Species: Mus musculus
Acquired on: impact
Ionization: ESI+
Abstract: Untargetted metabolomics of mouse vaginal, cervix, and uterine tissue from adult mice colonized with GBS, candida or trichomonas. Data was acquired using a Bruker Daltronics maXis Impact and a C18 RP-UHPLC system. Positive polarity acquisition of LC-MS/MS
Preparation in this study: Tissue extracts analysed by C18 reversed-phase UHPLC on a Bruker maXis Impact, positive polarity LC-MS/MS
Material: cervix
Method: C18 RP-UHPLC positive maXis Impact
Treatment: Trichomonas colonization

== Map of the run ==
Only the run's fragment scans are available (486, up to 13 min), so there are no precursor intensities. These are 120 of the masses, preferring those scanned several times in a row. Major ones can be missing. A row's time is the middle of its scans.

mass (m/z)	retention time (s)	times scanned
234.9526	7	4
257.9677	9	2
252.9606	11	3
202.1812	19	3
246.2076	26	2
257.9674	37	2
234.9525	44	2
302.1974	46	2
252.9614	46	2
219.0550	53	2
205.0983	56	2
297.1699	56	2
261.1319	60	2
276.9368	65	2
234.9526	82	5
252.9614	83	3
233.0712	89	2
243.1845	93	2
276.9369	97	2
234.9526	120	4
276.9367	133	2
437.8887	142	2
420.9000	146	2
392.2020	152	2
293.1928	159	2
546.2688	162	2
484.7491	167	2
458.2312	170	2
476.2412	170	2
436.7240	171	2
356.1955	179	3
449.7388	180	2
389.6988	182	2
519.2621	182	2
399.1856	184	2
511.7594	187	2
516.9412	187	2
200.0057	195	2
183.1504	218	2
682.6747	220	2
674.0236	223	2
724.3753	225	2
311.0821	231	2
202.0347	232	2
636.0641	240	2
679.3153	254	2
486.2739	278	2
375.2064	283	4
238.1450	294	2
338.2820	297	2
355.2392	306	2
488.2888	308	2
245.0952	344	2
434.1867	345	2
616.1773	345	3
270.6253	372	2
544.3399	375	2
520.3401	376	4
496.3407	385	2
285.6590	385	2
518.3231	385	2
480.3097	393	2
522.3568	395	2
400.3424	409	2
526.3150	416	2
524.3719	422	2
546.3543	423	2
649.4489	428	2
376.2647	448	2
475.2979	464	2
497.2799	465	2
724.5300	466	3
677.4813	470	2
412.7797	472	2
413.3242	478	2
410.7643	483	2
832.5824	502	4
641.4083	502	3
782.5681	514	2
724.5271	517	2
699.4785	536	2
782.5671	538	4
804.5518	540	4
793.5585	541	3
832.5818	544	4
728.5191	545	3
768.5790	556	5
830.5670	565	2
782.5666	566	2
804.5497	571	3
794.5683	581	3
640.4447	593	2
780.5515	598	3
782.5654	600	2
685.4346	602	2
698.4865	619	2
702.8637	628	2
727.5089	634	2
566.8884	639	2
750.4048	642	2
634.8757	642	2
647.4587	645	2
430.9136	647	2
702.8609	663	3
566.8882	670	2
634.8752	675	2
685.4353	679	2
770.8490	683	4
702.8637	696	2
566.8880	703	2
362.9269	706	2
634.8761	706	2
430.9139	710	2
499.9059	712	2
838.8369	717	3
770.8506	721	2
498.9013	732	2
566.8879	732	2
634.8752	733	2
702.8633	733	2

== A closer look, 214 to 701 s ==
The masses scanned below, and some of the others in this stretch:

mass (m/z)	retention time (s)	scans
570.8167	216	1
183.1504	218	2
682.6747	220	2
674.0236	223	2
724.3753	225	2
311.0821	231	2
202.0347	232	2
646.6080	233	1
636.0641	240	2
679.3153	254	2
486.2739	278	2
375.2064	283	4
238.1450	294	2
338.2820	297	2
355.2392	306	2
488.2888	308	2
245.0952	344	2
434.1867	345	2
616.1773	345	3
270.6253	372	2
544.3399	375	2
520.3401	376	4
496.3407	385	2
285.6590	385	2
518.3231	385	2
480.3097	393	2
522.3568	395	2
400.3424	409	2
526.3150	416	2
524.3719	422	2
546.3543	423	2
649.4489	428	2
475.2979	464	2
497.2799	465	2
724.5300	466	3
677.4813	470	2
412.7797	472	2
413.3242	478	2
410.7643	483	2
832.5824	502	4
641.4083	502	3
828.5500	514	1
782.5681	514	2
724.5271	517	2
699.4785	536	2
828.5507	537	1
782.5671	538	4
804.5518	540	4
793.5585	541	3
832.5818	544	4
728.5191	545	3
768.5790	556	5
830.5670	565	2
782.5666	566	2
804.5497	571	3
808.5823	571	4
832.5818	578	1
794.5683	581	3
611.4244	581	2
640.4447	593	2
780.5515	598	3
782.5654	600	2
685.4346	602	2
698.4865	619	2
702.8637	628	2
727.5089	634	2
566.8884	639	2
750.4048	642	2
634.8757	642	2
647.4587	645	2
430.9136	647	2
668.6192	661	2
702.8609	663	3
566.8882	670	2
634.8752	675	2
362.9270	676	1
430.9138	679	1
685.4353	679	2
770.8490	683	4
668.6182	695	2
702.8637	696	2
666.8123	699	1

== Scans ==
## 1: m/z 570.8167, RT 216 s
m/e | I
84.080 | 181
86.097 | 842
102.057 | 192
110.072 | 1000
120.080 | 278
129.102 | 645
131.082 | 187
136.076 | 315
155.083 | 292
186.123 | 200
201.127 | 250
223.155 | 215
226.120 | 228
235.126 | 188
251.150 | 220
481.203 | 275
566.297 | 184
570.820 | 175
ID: Small ions: 102.057 C4H8NO2+, 86.097 C5H12N+, 84.080 C5H10N+. Possible markers: 86.097 (leucine or isoleucine immonium), 84.080 (lysine or pipecolate immonium).

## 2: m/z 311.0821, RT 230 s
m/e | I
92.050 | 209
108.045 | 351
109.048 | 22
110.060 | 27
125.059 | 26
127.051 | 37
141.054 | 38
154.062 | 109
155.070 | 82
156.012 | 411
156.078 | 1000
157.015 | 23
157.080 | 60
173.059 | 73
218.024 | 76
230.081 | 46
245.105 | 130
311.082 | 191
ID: Ion formula C12H15N4O4S+; adduct and structure open.
Assigned peaks:
92.050 = C6H6N+
108.045 = C6H6NO+
154.062 = C6H8N3O2+ (loss of C6H7NO2S)
156.012 = C6H6NO2S+ (loss of C6H9N3O2)
156.078 = C6H10N3O2+ (loss of C6H5NO2S)
218.024 = C6H8N3O4S+ (loss of C6H7N)
245.105 = C12H13N4O2+ (loss of H2O2S)
311.082 = precursor

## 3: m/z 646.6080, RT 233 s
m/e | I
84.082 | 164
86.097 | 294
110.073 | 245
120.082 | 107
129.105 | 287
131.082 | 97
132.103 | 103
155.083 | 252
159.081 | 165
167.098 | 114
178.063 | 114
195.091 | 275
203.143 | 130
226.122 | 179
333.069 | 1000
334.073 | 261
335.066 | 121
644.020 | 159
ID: Small ions: 120.082 C8H10N+, 86.097 C5H12N+, 84.082 C5H10N+. Possible markers: 86.097 (leucine or isoleucine immonium), 84.082 (lysine or pipecolate immonium).

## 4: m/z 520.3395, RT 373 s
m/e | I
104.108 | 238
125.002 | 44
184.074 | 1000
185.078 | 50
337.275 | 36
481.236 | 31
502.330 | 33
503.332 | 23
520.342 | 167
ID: [M+H]+ of LPC 18:2, C26H50NO7P (rule-based lipid annotation).
Assigned peaks:
104.108 = C5H14NO+
184.074 = C5H15NO4P+
520.342 = precursor

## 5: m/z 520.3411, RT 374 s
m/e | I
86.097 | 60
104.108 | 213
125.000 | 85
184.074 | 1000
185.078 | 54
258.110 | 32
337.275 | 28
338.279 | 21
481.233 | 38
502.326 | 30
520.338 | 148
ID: [M+H]+ of LPC 18:2, C26H50NO7P (rule-based lipid annotation).
Assigned peaks:
86.097 = C5H12N+
104.108 = C5H14NO+
125.000 = C2H6O4P+
184.074 = C5H15NO4P+
520.338 = precursor

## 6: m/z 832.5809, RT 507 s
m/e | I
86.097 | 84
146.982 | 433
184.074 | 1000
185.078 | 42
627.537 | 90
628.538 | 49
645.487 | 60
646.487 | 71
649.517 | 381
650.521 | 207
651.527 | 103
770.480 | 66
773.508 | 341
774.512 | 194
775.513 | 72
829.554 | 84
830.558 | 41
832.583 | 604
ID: Tentative composition C46H84NNaO8P+.
Assigned peaks:
86.097 = C5H12N+
146.982 = C2H5NaO4P+
773.508 = C43H75NaO8P+ (loss of C3H9N)
774.512 = C42H74NNaO8P+ (loss of C4H10)
832.583 = precursor

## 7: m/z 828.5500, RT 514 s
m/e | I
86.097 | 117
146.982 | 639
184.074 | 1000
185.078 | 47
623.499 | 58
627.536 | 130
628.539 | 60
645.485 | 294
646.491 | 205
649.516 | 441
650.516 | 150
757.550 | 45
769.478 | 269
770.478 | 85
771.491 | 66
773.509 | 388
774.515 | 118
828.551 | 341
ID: Tentative composition C46H80NNaO8P+.
Assigned peaks:
86.097 = C5H12N+
146.982 = C2H5NaO4P+
769.478 = C43H71NaO8P+ (loss of C3H9N)
770.478 = C42H70NNaO8P+ (loss of C4H10)
771.491 = C43H73NaO8P+ (loss of C3H7N)
828.551 = precursor

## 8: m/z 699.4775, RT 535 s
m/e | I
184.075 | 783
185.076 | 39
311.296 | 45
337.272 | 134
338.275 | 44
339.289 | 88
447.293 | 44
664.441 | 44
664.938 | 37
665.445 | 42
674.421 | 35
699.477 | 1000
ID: Tentative composition C37H68N2O8P+.
Assigned peaks:
311.296 = C20H39O2+
337.272 = C16H37N2O5+
339.289 = C21H39O3+
664.441 = C37H63NO7P+ (loss of H2O + NH3)
699.477 = precursor

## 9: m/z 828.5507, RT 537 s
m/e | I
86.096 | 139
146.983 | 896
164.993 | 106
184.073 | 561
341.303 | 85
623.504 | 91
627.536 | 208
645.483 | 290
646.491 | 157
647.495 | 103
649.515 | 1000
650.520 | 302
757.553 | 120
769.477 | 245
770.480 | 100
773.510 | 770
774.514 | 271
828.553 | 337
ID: Tentative composition C46H80NNaO8P+.
Assigned peaks:
86.096 = C5H12N+
146.983 = C2H5NaO4P+
164.993 = C2H7NaO5P+
769.477 = C43H71NaO8P+ (loss of C3H9N)
828.553 = precursor

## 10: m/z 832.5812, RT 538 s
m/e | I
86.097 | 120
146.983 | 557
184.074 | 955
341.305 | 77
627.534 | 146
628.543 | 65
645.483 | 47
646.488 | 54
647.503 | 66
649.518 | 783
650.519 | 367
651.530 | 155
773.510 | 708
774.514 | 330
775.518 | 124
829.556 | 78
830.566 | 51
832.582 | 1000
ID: Tentative composition C46H84NNaO8P+. Likely class: Glycerophospholipids.
Assigned peaks:
86.097 = C5H12N+
146.983 = C2H5NaO4P+
341.305 = C21H41O3+
646.488 = C35H69NO7P+ (loss of C11H15NaO)
773.510 = C43H75NaO8P+ (loss of C3H9N)
832.582 = precursor

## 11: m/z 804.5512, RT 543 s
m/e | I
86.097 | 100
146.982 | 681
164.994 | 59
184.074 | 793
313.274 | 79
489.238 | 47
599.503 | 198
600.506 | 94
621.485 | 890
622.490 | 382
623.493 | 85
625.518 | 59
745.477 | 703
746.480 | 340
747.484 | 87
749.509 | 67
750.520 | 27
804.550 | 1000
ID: Tentatively the lipid PC 36:4 (C44H80NO8P, [M+Na]+).
Assigned peaks:
86.097 = C5H12N+
146.982 = C2H5NaO4P+
313.274 = C19H37O3+
489.238 = C25H39NaO6P+
745.477 = C41H71NaO8P+ (loss of C3H9N)
804.550 = precursor

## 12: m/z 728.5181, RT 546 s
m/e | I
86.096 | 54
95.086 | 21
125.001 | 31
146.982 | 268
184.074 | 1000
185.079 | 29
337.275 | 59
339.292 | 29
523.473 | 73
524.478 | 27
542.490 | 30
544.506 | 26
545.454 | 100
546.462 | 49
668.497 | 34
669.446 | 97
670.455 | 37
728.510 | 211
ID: Tentative composition C38H76NNaO8P+. This scan alone may not settle the call.
Assigned peaks:
86.096 = C5H12N+
146.982 = C2H5NaO4P+
669.446 = C35H67NaO8P+ (loss of C3H9N)

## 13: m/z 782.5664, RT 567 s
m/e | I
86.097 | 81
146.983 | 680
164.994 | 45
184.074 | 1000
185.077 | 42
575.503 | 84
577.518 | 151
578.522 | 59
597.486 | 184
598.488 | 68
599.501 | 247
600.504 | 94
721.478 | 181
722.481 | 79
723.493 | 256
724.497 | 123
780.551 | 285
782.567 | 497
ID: Tentative composition C44H81NO8P+.
Assigned peaks:
86.097 = C5H12N+
184.074 = C5H15NO4P+
723.493 = C41H72O8P+ (loss of C3H9N)
782.567 = precursor

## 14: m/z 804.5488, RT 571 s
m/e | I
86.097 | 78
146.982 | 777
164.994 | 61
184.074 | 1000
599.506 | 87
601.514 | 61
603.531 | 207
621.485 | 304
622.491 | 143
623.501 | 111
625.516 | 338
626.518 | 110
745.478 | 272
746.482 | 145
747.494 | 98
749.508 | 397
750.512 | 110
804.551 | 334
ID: Tentatively the lipid PC 38:7 (C46H78NO8P, [M+H]+). This scan alone may not settle the call.
Assigned peaks:
86.097 = C5H12N+
184.074 = C5H15NO4P+
599.506 = C39H67O4+
745.478 = C43H70O8P+ (loss of C3H9N)
746.482 = C42H69NO8P+ (loss of C4H10)
747.494 = C43H72O8P+ (loss of C3H7N)
749.508 = C43H74O8P+ (loss of C3H5N)
804.551 = precursor

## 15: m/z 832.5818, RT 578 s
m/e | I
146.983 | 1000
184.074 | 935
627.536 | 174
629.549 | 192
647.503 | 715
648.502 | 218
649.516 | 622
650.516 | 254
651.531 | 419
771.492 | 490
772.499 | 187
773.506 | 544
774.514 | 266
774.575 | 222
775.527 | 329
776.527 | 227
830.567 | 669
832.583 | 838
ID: Tentative composition C48H83NO8P+. This scan alone may not settle the call.
Assigned peaks:
184.074 = C5H15NO4P+
627.536 = C41H71O4+
774.514 = C44H73NO8P+ (loss of C4H10)
775.527 = C45H76O8P+ (loss of C3H7N)
776.527 = C44H75NO8P+ (loss of C4H8)
832.583 = precursor

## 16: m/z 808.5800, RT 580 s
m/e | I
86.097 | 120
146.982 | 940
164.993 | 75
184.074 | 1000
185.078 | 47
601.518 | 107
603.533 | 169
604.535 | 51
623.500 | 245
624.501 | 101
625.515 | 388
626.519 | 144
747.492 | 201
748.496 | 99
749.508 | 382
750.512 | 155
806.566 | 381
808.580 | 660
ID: Tentatively the lipid PC 38:6 (C46H80NO8P, [M+H]+). The selected precursor is its M+2 isotope peak.

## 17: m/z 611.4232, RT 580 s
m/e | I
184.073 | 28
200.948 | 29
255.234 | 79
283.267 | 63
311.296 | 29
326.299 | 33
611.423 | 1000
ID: Tentatively the lipid SM 28:5;O2 (C33H59N2O6P, [M+H]+). This scan alone may not settle the call.
Assigned peaks:
184.073 = C5H15NO4P+
255.234 = C16H31O2+
283.267 = C18H35O2+
311.296 = C20H39O2+
611.423 = precursor

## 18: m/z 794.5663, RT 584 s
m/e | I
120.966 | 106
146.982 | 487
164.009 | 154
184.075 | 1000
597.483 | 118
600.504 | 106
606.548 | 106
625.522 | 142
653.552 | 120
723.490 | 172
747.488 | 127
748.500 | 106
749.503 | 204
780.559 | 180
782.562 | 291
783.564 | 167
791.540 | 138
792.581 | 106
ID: Tentative composition C45H81NO8P+. This scan alone may not settle the call.
Assigned peaks:
600.504 = C38H66NO4+ (loss of C7H15O4P)
606.548 = C38H72NO4+ (loss of C7H9O4P)
780.559 = C44H79NO8P+ (loss of CH2)

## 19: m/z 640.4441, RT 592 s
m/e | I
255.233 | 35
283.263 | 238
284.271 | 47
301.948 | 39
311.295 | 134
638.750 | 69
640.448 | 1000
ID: Tentative formulas, best first: C35H62NO9+, score 0.23.

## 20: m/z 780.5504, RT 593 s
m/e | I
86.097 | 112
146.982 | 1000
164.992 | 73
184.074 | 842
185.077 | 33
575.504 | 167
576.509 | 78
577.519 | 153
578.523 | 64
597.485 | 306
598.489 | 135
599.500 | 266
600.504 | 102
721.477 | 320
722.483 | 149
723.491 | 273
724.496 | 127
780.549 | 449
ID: Tentative composition C44H77NO8P+. The selected precursor is its M+2 isotope peak.

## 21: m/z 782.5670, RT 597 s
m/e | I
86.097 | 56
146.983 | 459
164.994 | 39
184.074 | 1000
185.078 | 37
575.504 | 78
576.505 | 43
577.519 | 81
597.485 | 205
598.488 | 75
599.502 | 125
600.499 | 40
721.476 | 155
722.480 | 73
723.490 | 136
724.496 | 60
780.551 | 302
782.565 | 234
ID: Tentative composition C44H81NO8P+.
Assigned peaks:
86.097 = C5H12N+
184.074 = C5H15NO4P+
575.504 = C37H67O4+
577.519 = C37H69O4+
600.499 = C38H66NO4+ (loss of C6H15O4P)
782.565 = precursor

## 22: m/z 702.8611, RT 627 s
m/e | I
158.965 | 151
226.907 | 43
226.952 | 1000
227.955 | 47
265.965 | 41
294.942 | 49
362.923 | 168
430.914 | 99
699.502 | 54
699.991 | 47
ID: Likely salt cluster ion. This scan alone may not settle the call.

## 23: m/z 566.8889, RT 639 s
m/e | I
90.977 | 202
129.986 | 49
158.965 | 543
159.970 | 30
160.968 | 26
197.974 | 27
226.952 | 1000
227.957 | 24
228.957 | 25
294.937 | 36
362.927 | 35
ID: Likely salt cluster ion.

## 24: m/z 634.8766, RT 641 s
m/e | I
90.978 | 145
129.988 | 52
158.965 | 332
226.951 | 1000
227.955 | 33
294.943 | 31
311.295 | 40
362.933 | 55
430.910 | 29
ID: Likely salt cluster ion.

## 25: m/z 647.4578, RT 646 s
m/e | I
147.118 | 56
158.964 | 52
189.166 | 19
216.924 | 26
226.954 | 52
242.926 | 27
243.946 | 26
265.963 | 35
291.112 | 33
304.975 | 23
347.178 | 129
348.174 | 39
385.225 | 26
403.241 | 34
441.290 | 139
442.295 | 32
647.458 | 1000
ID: C42H64O3P+; most likely C42H63O3P as [M+H]+. No structure assigned. This scan alone may not settle the call.
Assigned peaks:
147.118 = C11H15+
189.166 = C14H21+
403.241 = C24H36O3P+
647.458 = precursor

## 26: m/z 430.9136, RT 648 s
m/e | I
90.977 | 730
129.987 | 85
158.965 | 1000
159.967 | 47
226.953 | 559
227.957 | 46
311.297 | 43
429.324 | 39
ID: Likely salt cluster ion.

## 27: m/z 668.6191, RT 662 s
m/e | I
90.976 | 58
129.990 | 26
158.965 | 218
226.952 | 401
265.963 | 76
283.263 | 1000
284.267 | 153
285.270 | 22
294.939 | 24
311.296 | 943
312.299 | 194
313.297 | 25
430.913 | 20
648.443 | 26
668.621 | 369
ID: Tentative composition C41H82NO5+.
Assigned peaks:
283.263 = C18H35O2+
311.296 = C20H39O2+
668.621 = precursor

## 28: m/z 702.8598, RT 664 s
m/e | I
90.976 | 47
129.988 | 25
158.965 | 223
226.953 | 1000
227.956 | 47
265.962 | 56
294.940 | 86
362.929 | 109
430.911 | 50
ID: Likely salt cluster ion.

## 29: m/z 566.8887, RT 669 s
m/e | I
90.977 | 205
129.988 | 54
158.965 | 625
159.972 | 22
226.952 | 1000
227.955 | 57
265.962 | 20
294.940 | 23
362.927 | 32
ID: Likely salt cluster ion.

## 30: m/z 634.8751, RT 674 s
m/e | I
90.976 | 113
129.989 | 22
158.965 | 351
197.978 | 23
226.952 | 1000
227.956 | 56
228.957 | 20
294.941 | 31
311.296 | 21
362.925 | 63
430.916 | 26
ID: Likely salt cluster ion.

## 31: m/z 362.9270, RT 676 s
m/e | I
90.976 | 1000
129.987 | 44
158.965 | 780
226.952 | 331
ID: Likely salt cluster ion.

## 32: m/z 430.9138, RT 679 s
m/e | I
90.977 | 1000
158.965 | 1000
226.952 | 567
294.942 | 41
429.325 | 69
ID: Likely salt cluster ion.

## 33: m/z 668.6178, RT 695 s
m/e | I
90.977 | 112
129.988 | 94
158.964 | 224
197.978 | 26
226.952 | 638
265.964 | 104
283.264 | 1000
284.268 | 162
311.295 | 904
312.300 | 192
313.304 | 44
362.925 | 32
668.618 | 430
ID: Tentative composition C41H82NO5+.
Assigned peaks:
283.264 = C18H35O2+
311.295 = C20H39O2+
668.618 = precursor

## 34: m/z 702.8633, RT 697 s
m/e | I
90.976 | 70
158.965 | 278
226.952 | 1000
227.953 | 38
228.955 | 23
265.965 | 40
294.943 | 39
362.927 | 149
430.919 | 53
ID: Likely salt cluster ion.

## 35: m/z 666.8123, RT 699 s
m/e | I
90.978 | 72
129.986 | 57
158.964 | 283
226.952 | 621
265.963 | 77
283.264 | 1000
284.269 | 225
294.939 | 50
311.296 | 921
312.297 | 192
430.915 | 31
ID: Likely inorganic or metal-containing ion.

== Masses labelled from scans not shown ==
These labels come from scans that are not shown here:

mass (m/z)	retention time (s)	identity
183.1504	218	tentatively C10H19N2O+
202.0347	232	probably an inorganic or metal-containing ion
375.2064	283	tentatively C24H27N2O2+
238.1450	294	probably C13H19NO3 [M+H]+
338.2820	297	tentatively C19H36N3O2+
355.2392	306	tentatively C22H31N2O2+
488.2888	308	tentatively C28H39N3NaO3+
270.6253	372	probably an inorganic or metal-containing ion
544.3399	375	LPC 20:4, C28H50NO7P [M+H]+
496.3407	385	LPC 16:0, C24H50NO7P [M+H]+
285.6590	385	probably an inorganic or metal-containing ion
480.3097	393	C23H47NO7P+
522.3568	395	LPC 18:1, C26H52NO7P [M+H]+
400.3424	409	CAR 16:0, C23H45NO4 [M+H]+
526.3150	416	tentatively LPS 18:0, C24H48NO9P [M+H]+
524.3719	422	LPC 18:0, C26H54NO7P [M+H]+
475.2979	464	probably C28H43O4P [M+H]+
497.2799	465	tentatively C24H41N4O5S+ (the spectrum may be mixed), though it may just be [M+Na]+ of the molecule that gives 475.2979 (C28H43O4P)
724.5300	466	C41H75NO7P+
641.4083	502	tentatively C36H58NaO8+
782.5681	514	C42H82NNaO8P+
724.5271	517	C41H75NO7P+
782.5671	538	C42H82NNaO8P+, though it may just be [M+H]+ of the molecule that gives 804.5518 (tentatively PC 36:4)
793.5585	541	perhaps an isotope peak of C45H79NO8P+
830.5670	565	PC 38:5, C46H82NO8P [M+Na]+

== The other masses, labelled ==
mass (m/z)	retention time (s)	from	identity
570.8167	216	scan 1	no label
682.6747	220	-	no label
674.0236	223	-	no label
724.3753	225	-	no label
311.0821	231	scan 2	C12H15N4O4S+
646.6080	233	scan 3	no label
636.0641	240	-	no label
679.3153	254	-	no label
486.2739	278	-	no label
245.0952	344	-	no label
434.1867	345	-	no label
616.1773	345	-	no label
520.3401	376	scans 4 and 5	LPC 18:2, C26H50NO7P [M+H]+
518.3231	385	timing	probably [M+Na]+ of the molecule that gives 496.3407 (LPC 16:0)
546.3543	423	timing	probably [M+Na]+ of the molecule that gives 524.3719 (LPC 18:0)
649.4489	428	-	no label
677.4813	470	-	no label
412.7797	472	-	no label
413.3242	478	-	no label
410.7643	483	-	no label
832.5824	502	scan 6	tentatively C46H84NNaO8P+
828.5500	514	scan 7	tentatively C46H80NNaO8P+
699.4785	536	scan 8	tentatively C37H68N2O8P+
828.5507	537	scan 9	tentatively C46H80NNaO8P+
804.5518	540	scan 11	tentatively PC 36:4, C44H80NO8P [M+Na]+
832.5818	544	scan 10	tentatively C46H84NNaO8P+
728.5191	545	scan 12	tentatively C38H76NNaO8P+
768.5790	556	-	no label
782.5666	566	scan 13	tentatively C44H81NO8P+
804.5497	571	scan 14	tentatively PC 38:7, C46H78NO8P [M+H]+
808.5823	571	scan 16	perhaps an isotope peak of C46H81NO8P+
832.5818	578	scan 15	tentatively C48H83NO8P+
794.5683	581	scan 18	tentatively C45H81NO8P+
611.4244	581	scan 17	tentatively SM 28:5;O2, C33H59N2O6P [M+H]+
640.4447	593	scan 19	no label
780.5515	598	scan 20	perhaps an isotope peak of C44H77NO8P+
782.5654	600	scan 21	tentatively C44H81NO8P+
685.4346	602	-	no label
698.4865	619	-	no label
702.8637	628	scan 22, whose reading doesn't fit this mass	no label
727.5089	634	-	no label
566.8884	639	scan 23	probably a salt cluster ion
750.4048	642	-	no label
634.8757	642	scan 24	probably a salt cluster ion
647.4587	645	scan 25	probably C42H63O3P [M+H]+
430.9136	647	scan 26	probably a salt cluster ion
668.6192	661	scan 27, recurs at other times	tentatively C41H82NO5+ (perhaps background, or a peak's tail)
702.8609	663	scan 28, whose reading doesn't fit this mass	no label
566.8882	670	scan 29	probably a salt cluster ion
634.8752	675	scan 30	probably a salt cluster ion
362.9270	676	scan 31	probably a salt cluster ion
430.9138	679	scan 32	probably a salt cluster ion
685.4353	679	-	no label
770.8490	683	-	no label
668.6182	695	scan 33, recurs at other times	tentatively C41H82NO5+ (perhaps background, or a peak's tail)
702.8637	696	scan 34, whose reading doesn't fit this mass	no label
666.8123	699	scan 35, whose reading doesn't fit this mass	no label

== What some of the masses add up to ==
- At 385 s, 2 masses probably come from one molecule, LPC 16:0 (C24H50NO7P): 496.3407 [M+H]+ and 518.3231 [M+Na]+.
- At 422 s, 2 masses probably come from one molecule, LPC 18:0 (C26H54NO7P): 524.3719 [M+H]+ and 546.3543 [M+Na]+.